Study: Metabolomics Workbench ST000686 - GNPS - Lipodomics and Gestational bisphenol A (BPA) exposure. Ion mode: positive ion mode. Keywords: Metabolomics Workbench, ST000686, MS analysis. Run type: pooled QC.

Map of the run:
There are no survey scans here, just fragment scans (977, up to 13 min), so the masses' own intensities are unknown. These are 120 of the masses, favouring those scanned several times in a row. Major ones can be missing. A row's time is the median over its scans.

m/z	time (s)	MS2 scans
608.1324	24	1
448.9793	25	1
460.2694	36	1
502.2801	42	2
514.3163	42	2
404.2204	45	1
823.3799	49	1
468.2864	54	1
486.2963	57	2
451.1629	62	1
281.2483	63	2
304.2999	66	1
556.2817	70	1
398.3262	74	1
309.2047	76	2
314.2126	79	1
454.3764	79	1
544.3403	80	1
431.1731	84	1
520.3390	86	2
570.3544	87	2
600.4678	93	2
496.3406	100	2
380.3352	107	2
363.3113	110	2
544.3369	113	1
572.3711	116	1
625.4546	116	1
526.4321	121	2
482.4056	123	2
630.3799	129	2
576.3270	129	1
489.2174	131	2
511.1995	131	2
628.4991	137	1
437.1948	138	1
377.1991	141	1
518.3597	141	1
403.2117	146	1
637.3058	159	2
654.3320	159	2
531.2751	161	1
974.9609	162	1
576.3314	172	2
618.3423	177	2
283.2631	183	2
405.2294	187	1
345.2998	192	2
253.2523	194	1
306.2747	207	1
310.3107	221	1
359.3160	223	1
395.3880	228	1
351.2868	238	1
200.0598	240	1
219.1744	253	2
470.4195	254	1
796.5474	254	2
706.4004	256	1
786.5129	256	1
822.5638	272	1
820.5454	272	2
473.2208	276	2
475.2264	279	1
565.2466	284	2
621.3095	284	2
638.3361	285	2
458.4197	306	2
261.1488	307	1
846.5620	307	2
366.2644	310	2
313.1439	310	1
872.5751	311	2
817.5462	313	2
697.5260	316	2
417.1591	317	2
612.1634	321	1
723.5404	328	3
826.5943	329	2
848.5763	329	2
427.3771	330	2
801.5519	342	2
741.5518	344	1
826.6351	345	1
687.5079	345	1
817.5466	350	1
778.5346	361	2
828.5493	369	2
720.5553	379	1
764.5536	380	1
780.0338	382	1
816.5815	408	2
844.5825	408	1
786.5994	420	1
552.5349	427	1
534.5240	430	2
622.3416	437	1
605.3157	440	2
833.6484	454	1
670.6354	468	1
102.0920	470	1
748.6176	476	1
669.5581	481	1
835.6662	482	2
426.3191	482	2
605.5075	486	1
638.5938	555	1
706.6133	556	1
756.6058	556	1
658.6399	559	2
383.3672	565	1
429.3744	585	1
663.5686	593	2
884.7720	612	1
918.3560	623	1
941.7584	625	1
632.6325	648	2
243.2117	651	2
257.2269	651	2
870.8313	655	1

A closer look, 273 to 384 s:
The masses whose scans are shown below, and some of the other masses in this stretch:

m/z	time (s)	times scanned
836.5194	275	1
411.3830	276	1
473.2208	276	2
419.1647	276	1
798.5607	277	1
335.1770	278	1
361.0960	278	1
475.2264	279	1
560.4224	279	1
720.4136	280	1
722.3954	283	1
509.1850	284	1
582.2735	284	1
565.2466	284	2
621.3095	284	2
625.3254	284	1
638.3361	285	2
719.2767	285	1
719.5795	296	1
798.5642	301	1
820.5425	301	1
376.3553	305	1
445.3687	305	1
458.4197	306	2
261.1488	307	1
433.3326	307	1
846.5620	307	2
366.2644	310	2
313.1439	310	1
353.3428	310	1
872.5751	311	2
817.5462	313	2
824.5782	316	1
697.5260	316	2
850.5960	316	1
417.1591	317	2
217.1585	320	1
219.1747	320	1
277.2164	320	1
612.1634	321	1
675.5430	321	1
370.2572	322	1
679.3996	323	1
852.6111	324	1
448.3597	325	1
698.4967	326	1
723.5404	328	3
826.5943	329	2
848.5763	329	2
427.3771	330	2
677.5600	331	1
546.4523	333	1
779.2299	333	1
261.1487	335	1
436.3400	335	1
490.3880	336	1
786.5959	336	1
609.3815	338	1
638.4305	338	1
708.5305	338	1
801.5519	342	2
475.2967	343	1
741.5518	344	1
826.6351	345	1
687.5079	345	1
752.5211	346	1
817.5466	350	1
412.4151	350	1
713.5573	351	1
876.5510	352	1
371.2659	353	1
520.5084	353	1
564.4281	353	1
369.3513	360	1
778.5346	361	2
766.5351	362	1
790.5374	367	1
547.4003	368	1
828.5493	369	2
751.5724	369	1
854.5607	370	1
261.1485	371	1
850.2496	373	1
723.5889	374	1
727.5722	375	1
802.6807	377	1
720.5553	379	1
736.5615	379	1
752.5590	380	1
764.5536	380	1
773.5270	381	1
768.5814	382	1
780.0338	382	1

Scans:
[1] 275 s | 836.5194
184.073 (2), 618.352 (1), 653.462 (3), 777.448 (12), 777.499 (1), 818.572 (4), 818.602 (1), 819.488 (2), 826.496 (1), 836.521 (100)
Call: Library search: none. No confident formula. Neutral losses: NH3 to 819.488, C3H9N to 777.448.

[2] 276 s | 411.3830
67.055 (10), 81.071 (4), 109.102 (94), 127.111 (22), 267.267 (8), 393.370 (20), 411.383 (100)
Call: Ion formula C26H51O3+; adduct and structure open.
Peaks: 67.055 C5H7+; 81.071 C6H9+; 109.102 C8H13+; 127.111 C8H15O+; 267.267 C18H35O+; 393.370 C26H49O2+ (loss of H2O); 411.383 C26H51O3+ (precursor)

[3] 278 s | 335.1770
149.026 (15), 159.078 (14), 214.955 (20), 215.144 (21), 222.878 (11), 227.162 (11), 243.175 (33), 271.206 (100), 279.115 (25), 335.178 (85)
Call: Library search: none. Tentative formulas, best first: C20H28ClO2+, score 0.10. Neutral losses: C4H8 to 279.115.

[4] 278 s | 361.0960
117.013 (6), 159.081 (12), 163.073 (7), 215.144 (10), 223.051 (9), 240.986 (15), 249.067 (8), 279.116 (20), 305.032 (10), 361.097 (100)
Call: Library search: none. No confident formula. Neutral losses: C4H8 to 305.032.

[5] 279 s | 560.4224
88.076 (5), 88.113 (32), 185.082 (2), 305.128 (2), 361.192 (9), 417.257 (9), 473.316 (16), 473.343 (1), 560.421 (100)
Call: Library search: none. No confident formula. Low-mass fragments fit 88.113 C5H14N+, 88.076 C4H10NO+.

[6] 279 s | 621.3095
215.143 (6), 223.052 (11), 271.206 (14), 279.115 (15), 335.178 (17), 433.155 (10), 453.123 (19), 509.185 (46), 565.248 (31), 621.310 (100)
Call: Ion C33H51O7P2+, likely [M+H]+ of C33H50O7P2; structure open.
Peaks: 215.143 C15H19O+; 223.052 C11H12O3P+; 271.206 C19H27O+; 433.155 C19H31O7P2+; 453.123 C21H27O7P2+; 509.185 C25H35O7P2+; 565.248 C29H43O7P2+ (loss of C4H8); 621.310 C33H51O7P2+ (precursor)

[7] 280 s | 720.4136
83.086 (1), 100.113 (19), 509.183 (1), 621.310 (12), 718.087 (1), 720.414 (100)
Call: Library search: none. No confident formula. Low-mass fragments fit 100.113 C6H14N+, 83.086 C6H11+.

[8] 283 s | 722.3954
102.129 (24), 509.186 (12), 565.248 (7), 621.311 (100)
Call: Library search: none. Tentative formulas, best first: C34H60NO15+, score 0.21. Low-mass fragments fit 102.129 C6H16N+.

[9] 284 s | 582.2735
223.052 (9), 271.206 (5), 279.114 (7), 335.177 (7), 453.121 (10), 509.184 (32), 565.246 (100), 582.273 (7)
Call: Best ion formula, uncertain: C29H46NO7P2+.
Peaks: 223.052 C11H12O3P+; 271.206 C19H27O+; 453.121 C21H27O7P2+; 509.184 C25H35O7P2+ (loss of C4H11N); 565.246 C29H43O7P2+ (loss of NH3); 582.273 C29H46NO7P2+ (precursor)

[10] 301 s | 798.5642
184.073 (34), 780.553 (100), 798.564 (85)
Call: A weak lead: PC 36:4;O, C44H80NO9P, [M+H]+.
Peaks: 184.073 C5H15NO4P+; 780.553 C44H79NO8P+ (loss of H2O); 798.564 C44H81NO9P+ (precursor)

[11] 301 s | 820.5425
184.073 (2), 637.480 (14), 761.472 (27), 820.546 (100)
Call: Comes out with scan 10, and the two masses fit one molecule, C44H80NO9P, as [M+H]+ there and [M+Na]+ here. So this ion is probably C44H80NNaO9P+.
Peaks: 761.472 C41H71NaO9P+ (loss of C3H9N); 820.546 C44H80NNaO9P+ (precursor)

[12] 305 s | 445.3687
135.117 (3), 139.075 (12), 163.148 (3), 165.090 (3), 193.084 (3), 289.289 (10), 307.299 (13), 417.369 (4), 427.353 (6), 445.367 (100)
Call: Ion formula C29H49O3+; adduct and structure open.
Peaks: 135.117 C10H15+; 139.075 C8H11O2+; 163.148 C12H19+; 165.090 C10H13O2+; 193.084 C11H13O3+; 289.289 C21H37+; 307.299 C21H39O+; 427.353 C29H47O2+ (loss of H2O); 445.367 C29H49O3+ (precursor)

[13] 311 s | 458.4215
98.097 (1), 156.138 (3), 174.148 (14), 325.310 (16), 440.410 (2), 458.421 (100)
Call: Ion C27H56NO4+, likely [M+H]+ of C27H55NO4; structure open. Likely class: Fatty Acyls.
Peaks: 98.097 C6H12N+; 156.138 C9H18NO+; 174.148 C9H20NO2+; 325.310 C21H41O2+; 440.410 C27H54NO3+ (loss of H2O); 458.421 C27H56NO4+ (precursor)
Structure candidates for C27H55NO4 [M+H]+, most likely first: 10% CCCCCCCCCCCCCCCCCC(=O)OC(C)CN(CC(C)O)CC(C)O (in silico); 90% not listed

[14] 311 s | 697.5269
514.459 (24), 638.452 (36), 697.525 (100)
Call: Lipid SM 32:1;O2 (C37H75N2O6P, [M+Na]+); chains and positions are not fixed.
Peaks: 638.452 C34H66NNaO6P+ (loss of C3H9N); 697.525 C37H75N2NaO6P+ (precursor)

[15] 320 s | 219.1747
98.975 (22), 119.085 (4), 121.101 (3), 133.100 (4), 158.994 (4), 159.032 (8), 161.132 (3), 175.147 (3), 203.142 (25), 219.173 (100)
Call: Ion formula C15H23O+; adduct and structure open.
Peaks: 119.085 C9H11+; 121.101 C9H13+ (loss of C6H10O); 133.100 C10H13+ (loss of C5H10O); 161.132 C12H17+ (loss of C3H6O); 175.147 C13H19+ (loss of C2H4O); 203.142 C14H19O+ (loss of CH4); 219.173 C15H23O+ (precursor)

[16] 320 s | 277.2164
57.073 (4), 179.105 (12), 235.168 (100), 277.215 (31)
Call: Ion C18H29O2+, likely [M+H]+ of C18H28O2; structure open.
Peaks: 179.105 C11H15O2+ (loss of C7H14); 235.168 C15H23O2+ (loss of C3H6); 277.215 C18H29O2+ (precursor)

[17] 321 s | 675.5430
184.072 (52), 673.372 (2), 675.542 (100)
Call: Comes out with scan 14, and together they fit one molecule, C37H75N2O6P, as [M+Na]+ there and [M+H]+ here. sphingomyelin; SM 32:1;O2; C37H75N2O6P; [M+H]+. Sum composition; the individual chains are not resolved.
Peaks: 184.072 C5H15NO4P+; 675.542 C37H76N2O6P+ (precursor)

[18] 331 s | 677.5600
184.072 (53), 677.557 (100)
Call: SM 32:0;O2, C37H77N2O6P, [M+H]+; sphingomyelin by its class-specific fragments.
Peaks: 184.072 C5H15NO4P+; 677.557 C37H78N2O6P+ (precursor)

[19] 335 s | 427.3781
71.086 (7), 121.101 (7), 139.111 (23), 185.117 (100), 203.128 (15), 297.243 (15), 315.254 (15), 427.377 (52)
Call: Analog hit: Bis(2-ethylhexyl) nonanedioate | CCCCC(CC)COC(=O)CCCCCCCC(=O)OCC(CC)CCCC | [M+H]+ | delta +14.0157 | +CH2. Likely C26H50O4, observed as [M+H]+. The formula is firmer than the structure.
Peaks: 71.086 C5H11+; 121.101 C9H13+; 139.111 C9H15O+; 185.117 C10H17O3+; 427.377 C26H51O4+ (precursor)

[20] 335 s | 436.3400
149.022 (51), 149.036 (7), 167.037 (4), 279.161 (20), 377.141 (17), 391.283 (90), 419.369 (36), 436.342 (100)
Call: Ion C26H46NO4+, likely [M+NH4]+ of C26H42O4; structure open. Likely class: Benzene and substituted derivatives.
Peaks: 149.022 C8H5O3+; 279.161 C16H23O4+; 391.283 C24H39O4+ (loss of C2H7N); 436.342 C26H46NO4+ (precursor)

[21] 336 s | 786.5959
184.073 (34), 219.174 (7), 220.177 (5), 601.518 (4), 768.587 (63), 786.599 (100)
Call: Ion formula C44H85NO8P+; adduct and structure open. Likely class: Glycerophospholipids.
Peaks: 184.073 C5H15NO4P+; 219.174 C15H23O+; 601.518 C39H69O4+; 768.587 C44H83NO7P+ (loss of H2O); 786.599 C44H85NO8P+ (precursor)

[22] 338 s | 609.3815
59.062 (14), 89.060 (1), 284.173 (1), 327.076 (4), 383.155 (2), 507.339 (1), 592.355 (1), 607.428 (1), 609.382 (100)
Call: Best ion formula, uncertain: C36H54N2O4P+. Another ion of the same compound would help confirm this.

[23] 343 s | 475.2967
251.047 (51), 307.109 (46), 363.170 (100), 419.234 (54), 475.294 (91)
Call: Ion C28H44O4P+, likely [M+H]+ of C28H43O4P; structure open. Likely class: Organic phosphoric acids and derivatives.
Peaks: 251.047 C12H12O4P+; 307.109 C16H20O4P+; 363.170 C20H28O4P+; 419.234 C24H36O4P+ (loss of C4H8); 475.294 C28H44O4P+ (precursor)
Structure candidates for C28H43O4P [M+H]+, most likely first: 41% bis(2,4-ditert-butylphenyl) hydrogen phosphate, CC(C)(C)c1ccc(OP(=O)(O)Oc2ccc(C(C)(C)C)cc2C(C)(C)C)c(C(C)(C)C)c1; 59% not listed

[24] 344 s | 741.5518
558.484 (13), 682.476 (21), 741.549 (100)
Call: Ion C39H79N2NaO7P+, likely [M+Na]+ of C39H79N2O7P; structure open. Likely class: Sphingolipids.
Peaks: 682.476 C36H70NNaO7P+ (loss of C3H9N); 741.549 C39H79N2NaO7P+ (precursor)

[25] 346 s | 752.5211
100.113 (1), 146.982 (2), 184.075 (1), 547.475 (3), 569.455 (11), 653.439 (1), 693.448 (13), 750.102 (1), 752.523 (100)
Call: Ion C40H76NNaO8P+, likely [M+Na]+ of C40H76NO8P; structure open. Likely class: Glycerophospholipids.
Peaks: 100.113 C6H14N+; 146.982 C2H5NaO4P+; 693.448 C37H67NaO8P+ (loss of C3H9N); 752.523 C40H76NNaO8P+ (precursor)

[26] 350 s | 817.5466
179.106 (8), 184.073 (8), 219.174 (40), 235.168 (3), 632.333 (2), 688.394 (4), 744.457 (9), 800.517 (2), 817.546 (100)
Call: Ion formula C48H73N4O7+; adduct and structure open. Likely class: Benzene and substituted derivatives.
Peaks: 179.106 C11H15O2+; 219.174 C15H23O+; 632.333 C36H46N3O7+; 688.394 C40H54N3O7+; 744.457 C44H62N3O7+ (loss of C4H11N); 800.517 C48H70N3O7+ (loss of NH3); 817.546 C48H73N4O7+ (precursor)
Structure candidates for C48H69N3O7 [M+NH4]+, most likely first: 8% CC(C)(C)c1cc(Cn2c(=O)n(Cc3cc(C(C)(C)C)c(O)c(C(C)(C)C)c3)c(=O)n(Cc3cc(C(C)(C)C)c(O)c(C(C)(C)CO)c3)c2=O)cc(C(C)(C)C)c1O (in silico); 6% CC(C)(C)c1cc(Cn2c(=O)n(Cc3cc(C(C)(C)C)c(O)c(C(C)(C)C)c3)c(=O)n(Cc3cc(C(C)(C)C)c(O)c(C(C)(C)C)c3O)c2=O)cc(C(C)(C)C)c1O (in silico); 86% not listed

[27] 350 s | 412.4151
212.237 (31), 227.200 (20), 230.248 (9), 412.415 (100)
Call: Ion C26H54NO2+, likely [M+H]+ of C26H53NO2; structure open.
Peaks: 212.237 C14H30N+; 227.200 C14H27O2+; 230.248 C14H32NO+; 412.415 C26H54NO2+ (precursor)
Structure candidates for C26H53NO2 [M+H]+, most likely first: 14% CCCCCCCCCCCCNCCOC(=O)CCCCCCCCCCC (in silico); 86% not listed

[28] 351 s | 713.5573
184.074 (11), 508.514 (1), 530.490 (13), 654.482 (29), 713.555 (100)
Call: Ion C38H79N2NaO6P+, likely [M+Na]+ of C38H79N2O6P; structure open. Likely class: Sphingolipids.
Peaks: 654.482 C35H70NNaO6P+ (loss of C3H9N); 713.555 C38H79N2NaO6P+ (precursor)

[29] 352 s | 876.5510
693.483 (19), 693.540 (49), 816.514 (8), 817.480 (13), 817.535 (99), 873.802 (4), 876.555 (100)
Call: Ion C50H80NNaO8P+, likely [M+Na]+ of C50H80NO8P; structure open. Likely class: Glycerophospholipids.
Peaks: 817.480 C47H71NaO8P+ (loss of C3H9N); 876.555 C50H80NNaO8P+ (precursor)

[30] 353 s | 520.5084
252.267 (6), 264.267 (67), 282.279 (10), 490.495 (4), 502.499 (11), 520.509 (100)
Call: Ion formula C34H66NO2+; adduct and structure open. Likely class: Sphingolipids.
Peaks: 252.267 C17H34N+; 264.267 C18H34N+; 282.279 C18H36NO+; 490.495 C33H64NO+ (loss of CH2O); 502.499 C34H64NO+ (loss of H2O); 520.509 C34H66NO2+ (precursor)

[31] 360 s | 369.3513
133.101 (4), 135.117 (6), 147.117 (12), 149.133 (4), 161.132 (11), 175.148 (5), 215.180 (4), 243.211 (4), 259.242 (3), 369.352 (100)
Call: Ion formula C27H45+; adduct and structure open. Likely class: Steroids and steroid derivatives.
Peaks: 133.101 C10H13+; 135.117 C10H15+; 147.117 C11H15+; 149.133 C11H17+; 161.132 C12H17+; 175.148 C13H19+; 215.180 C16H23+; 243.211 C18H27+; 259.242 C19H31+; 369.352 C27H45+ (precursor)

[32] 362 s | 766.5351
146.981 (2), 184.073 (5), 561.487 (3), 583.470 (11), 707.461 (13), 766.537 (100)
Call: Ion C41H78NNaO8P+, likely [M+Na]+ of C41H78NO8P; structure open.
Peaks: 146.981 C2H5NaO4P+; 707.461 C38H69NaO8P+ (loss of C3H9N); 766.537 C41H78NNaO8P+ (precursor)

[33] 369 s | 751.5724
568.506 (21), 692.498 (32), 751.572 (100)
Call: Lipid SM 36:2;O2 (C41H81N2O6P, [M+Na]+); chains and positions are not fixed.
Peaks: 692.498 C38H72NNaO6P+ (loss of C3H9N); 751.572 C41H81N2NaO6P+ (precursor)

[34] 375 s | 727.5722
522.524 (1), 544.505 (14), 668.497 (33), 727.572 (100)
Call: Ion C39H81N2NaO6P+, likely [M+Na]+ of C39H81N2O6P; structure open. Likely class: Sphingolipids.
Peaks: 522.524 C34H68NO2+; 668.497 C36H72NNaO6P+ (loss of C3H9N); 727.572 C39H81N2NaO6P+ (precursor)

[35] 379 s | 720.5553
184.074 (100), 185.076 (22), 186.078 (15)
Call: Lipid: PC 31:0 (C39H78NO8P, [M+H]+).
Peaks: 184.074 C5H15NO4P+

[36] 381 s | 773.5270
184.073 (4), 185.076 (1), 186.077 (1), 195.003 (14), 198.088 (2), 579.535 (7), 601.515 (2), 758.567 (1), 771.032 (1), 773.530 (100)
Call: Ion C40H79NaO10P+, likely [M+Na]+ of C40H79O10P; structure open.
Peaks: 195.003 C3H9NaO6P+; 773.530 C40H79NaO10P+ (precursor)

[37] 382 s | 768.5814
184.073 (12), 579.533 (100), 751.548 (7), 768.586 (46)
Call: Ion C40H83NO10P+, likely [M+NH4]+ of C40H79O10P; structure open. Likely class: Glycerophospholipids.
Peaks: 184.073 C5H15NO4P+; 579.533 C37H71O4+; 751.548 C40H80O10P+ (loss of NH3)

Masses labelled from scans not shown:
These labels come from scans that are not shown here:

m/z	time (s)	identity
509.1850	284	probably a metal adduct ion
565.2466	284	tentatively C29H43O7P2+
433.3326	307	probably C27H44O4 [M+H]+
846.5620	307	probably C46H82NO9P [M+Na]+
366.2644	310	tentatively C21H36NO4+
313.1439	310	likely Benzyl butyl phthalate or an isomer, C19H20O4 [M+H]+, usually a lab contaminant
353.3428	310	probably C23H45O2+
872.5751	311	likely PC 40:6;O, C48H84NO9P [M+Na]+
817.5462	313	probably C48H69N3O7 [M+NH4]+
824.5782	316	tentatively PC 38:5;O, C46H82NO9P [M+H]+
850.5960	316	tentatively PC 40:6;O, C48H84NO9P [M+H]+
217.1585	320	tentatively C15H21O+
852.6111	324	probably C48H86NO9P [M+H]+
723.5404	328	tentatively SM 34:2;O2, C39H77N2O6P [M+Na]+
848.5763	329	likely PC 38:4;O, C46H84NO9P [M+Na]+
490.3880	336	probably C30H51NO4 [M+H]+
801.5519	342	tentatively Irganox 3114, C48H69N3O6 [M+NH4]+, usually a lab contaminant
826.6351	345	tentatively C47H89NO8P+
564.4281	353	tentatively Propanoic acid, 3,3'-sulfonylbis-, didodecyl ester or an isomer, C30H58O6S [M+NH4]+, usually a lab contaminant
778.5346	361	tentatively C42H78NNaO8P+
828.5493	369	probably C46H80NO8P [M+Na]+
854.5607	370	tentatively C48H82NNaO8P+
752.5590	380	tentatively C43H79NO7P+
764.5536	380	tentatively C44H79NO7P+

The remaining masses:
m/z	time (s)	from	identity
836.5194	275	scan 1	no label
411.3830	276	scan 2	C26H51O3+
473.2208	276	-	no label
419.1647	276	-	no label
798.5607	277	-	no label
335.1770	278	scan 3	no label
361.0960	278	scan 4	no label
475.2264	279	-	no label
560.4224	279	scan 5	no label
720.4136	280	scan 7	no label
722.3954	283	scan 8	no label
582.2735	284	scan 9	tentatively C29H46NO7P2+
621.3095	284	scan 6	probably C33H50O7P2 [M+H]+
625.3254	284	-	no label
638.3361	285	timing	probably [M+NH4]+ of the molecule that gives 621.3095 (C33H50O7P2)
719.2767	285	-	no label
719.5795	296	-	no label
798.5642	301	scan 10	tentatively PC 36:4;O, C44H80NO9P [M+H]+
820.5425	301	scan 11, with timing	probably [M+Na]+ of the molecule that gives 798.5642 (tentatively PC 36:4;O)
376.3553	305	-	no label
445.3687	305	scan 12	C29H49O3+
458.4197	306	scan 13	probably C27H55NO4 [M+H]+
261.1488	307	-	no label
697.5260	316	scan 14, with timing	probably [M+Na]+ of the molecule that gives 675.5430 (SM 32:1;O2)
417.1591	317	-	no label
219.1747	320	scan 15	C15H23O+
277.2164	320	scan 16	probably C18H28O2 [M+H]+
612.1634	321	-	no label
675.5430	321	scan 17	SM 32:1;O2, C37H75N2O6P [M+H]+
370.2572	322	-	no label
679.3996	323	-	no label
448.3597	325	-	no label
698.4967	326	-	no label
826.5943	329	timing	probably [M+H]+ of the molecule that gives 848.5763 (likely PC 38:4;O)
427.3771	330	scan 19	probably C26H50O4 [M+H]+
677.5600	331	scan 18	SM 32:0;O2, C37H77N2O6P [M+H]+
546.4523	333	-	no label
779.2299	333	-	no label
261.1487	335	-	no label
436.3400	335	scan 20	probably C26H42O4 [M+NH4]+
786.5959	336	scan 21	C44H85NO8P+
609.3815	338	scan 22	tentatively C36H54N2O4P+
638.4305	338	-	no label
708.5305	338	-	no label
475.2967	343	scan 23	probably C28H43O4P [M+H]+
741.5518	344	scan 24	probably C39H79N2O7P [M+Na]+
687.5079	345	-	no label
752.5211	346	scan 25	probably C40H76NO8P [M+Na]+
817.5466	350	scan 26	C48H73N4O7+
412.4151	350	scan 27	probably C26H53NO2 [M+H]+
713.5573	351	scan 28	probably C38H79N2O6P [M+Na]+
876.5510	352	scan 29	probably C50H80NO8P [M+Na]+
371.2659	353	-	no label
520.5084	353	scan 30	C34H66NO2+
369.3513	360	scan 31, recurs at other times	C27H45+ (perhaps background, or a peak's tail)
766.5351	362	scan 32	probably C41H78NO8P [M+Na]+
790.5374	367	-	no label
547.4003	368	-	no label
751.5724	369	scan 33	SM 36:2;O2, C41H81N2O6P [M+Na]+
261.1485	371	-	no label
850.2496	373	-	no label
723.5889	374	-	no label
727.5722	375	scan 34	probably C39H81N2O6P [M+Na]+
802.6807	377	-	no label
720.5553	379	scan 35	PC 31:0, C39H78NO8P [M+H]+
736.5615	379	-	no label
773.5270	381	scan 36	probably C40H79O10P [M+Na]+
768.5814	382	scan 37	probably C40H79O10P [M+NH4]+
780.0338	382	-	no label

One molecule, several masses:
- At 284 s, 2 masses probably come from one molecule, C33H50O7P2: 621.3095 [M+H]+ and 638.3361 [M+NH4]+.
- At 301 s, 2 masses probably come from one molecule, tentatively PC 36:4;O (C44H80NO9P): 798.5642 [M+H]+ and 820.5425 [M+Na]+.
- At 321 s, 2 masses probably come from one molecule, SM 32:1;O2 (C37H75N2O6P): 675.5430 [M+H]+ and 697.5260 [M+Na]+.
- At 329 s, 2 masses probably come from one molecule, likely PC 38:4;O (C46H84NO9P): 848.5763 [M+Na]+ and 826.5943 [M+H]+.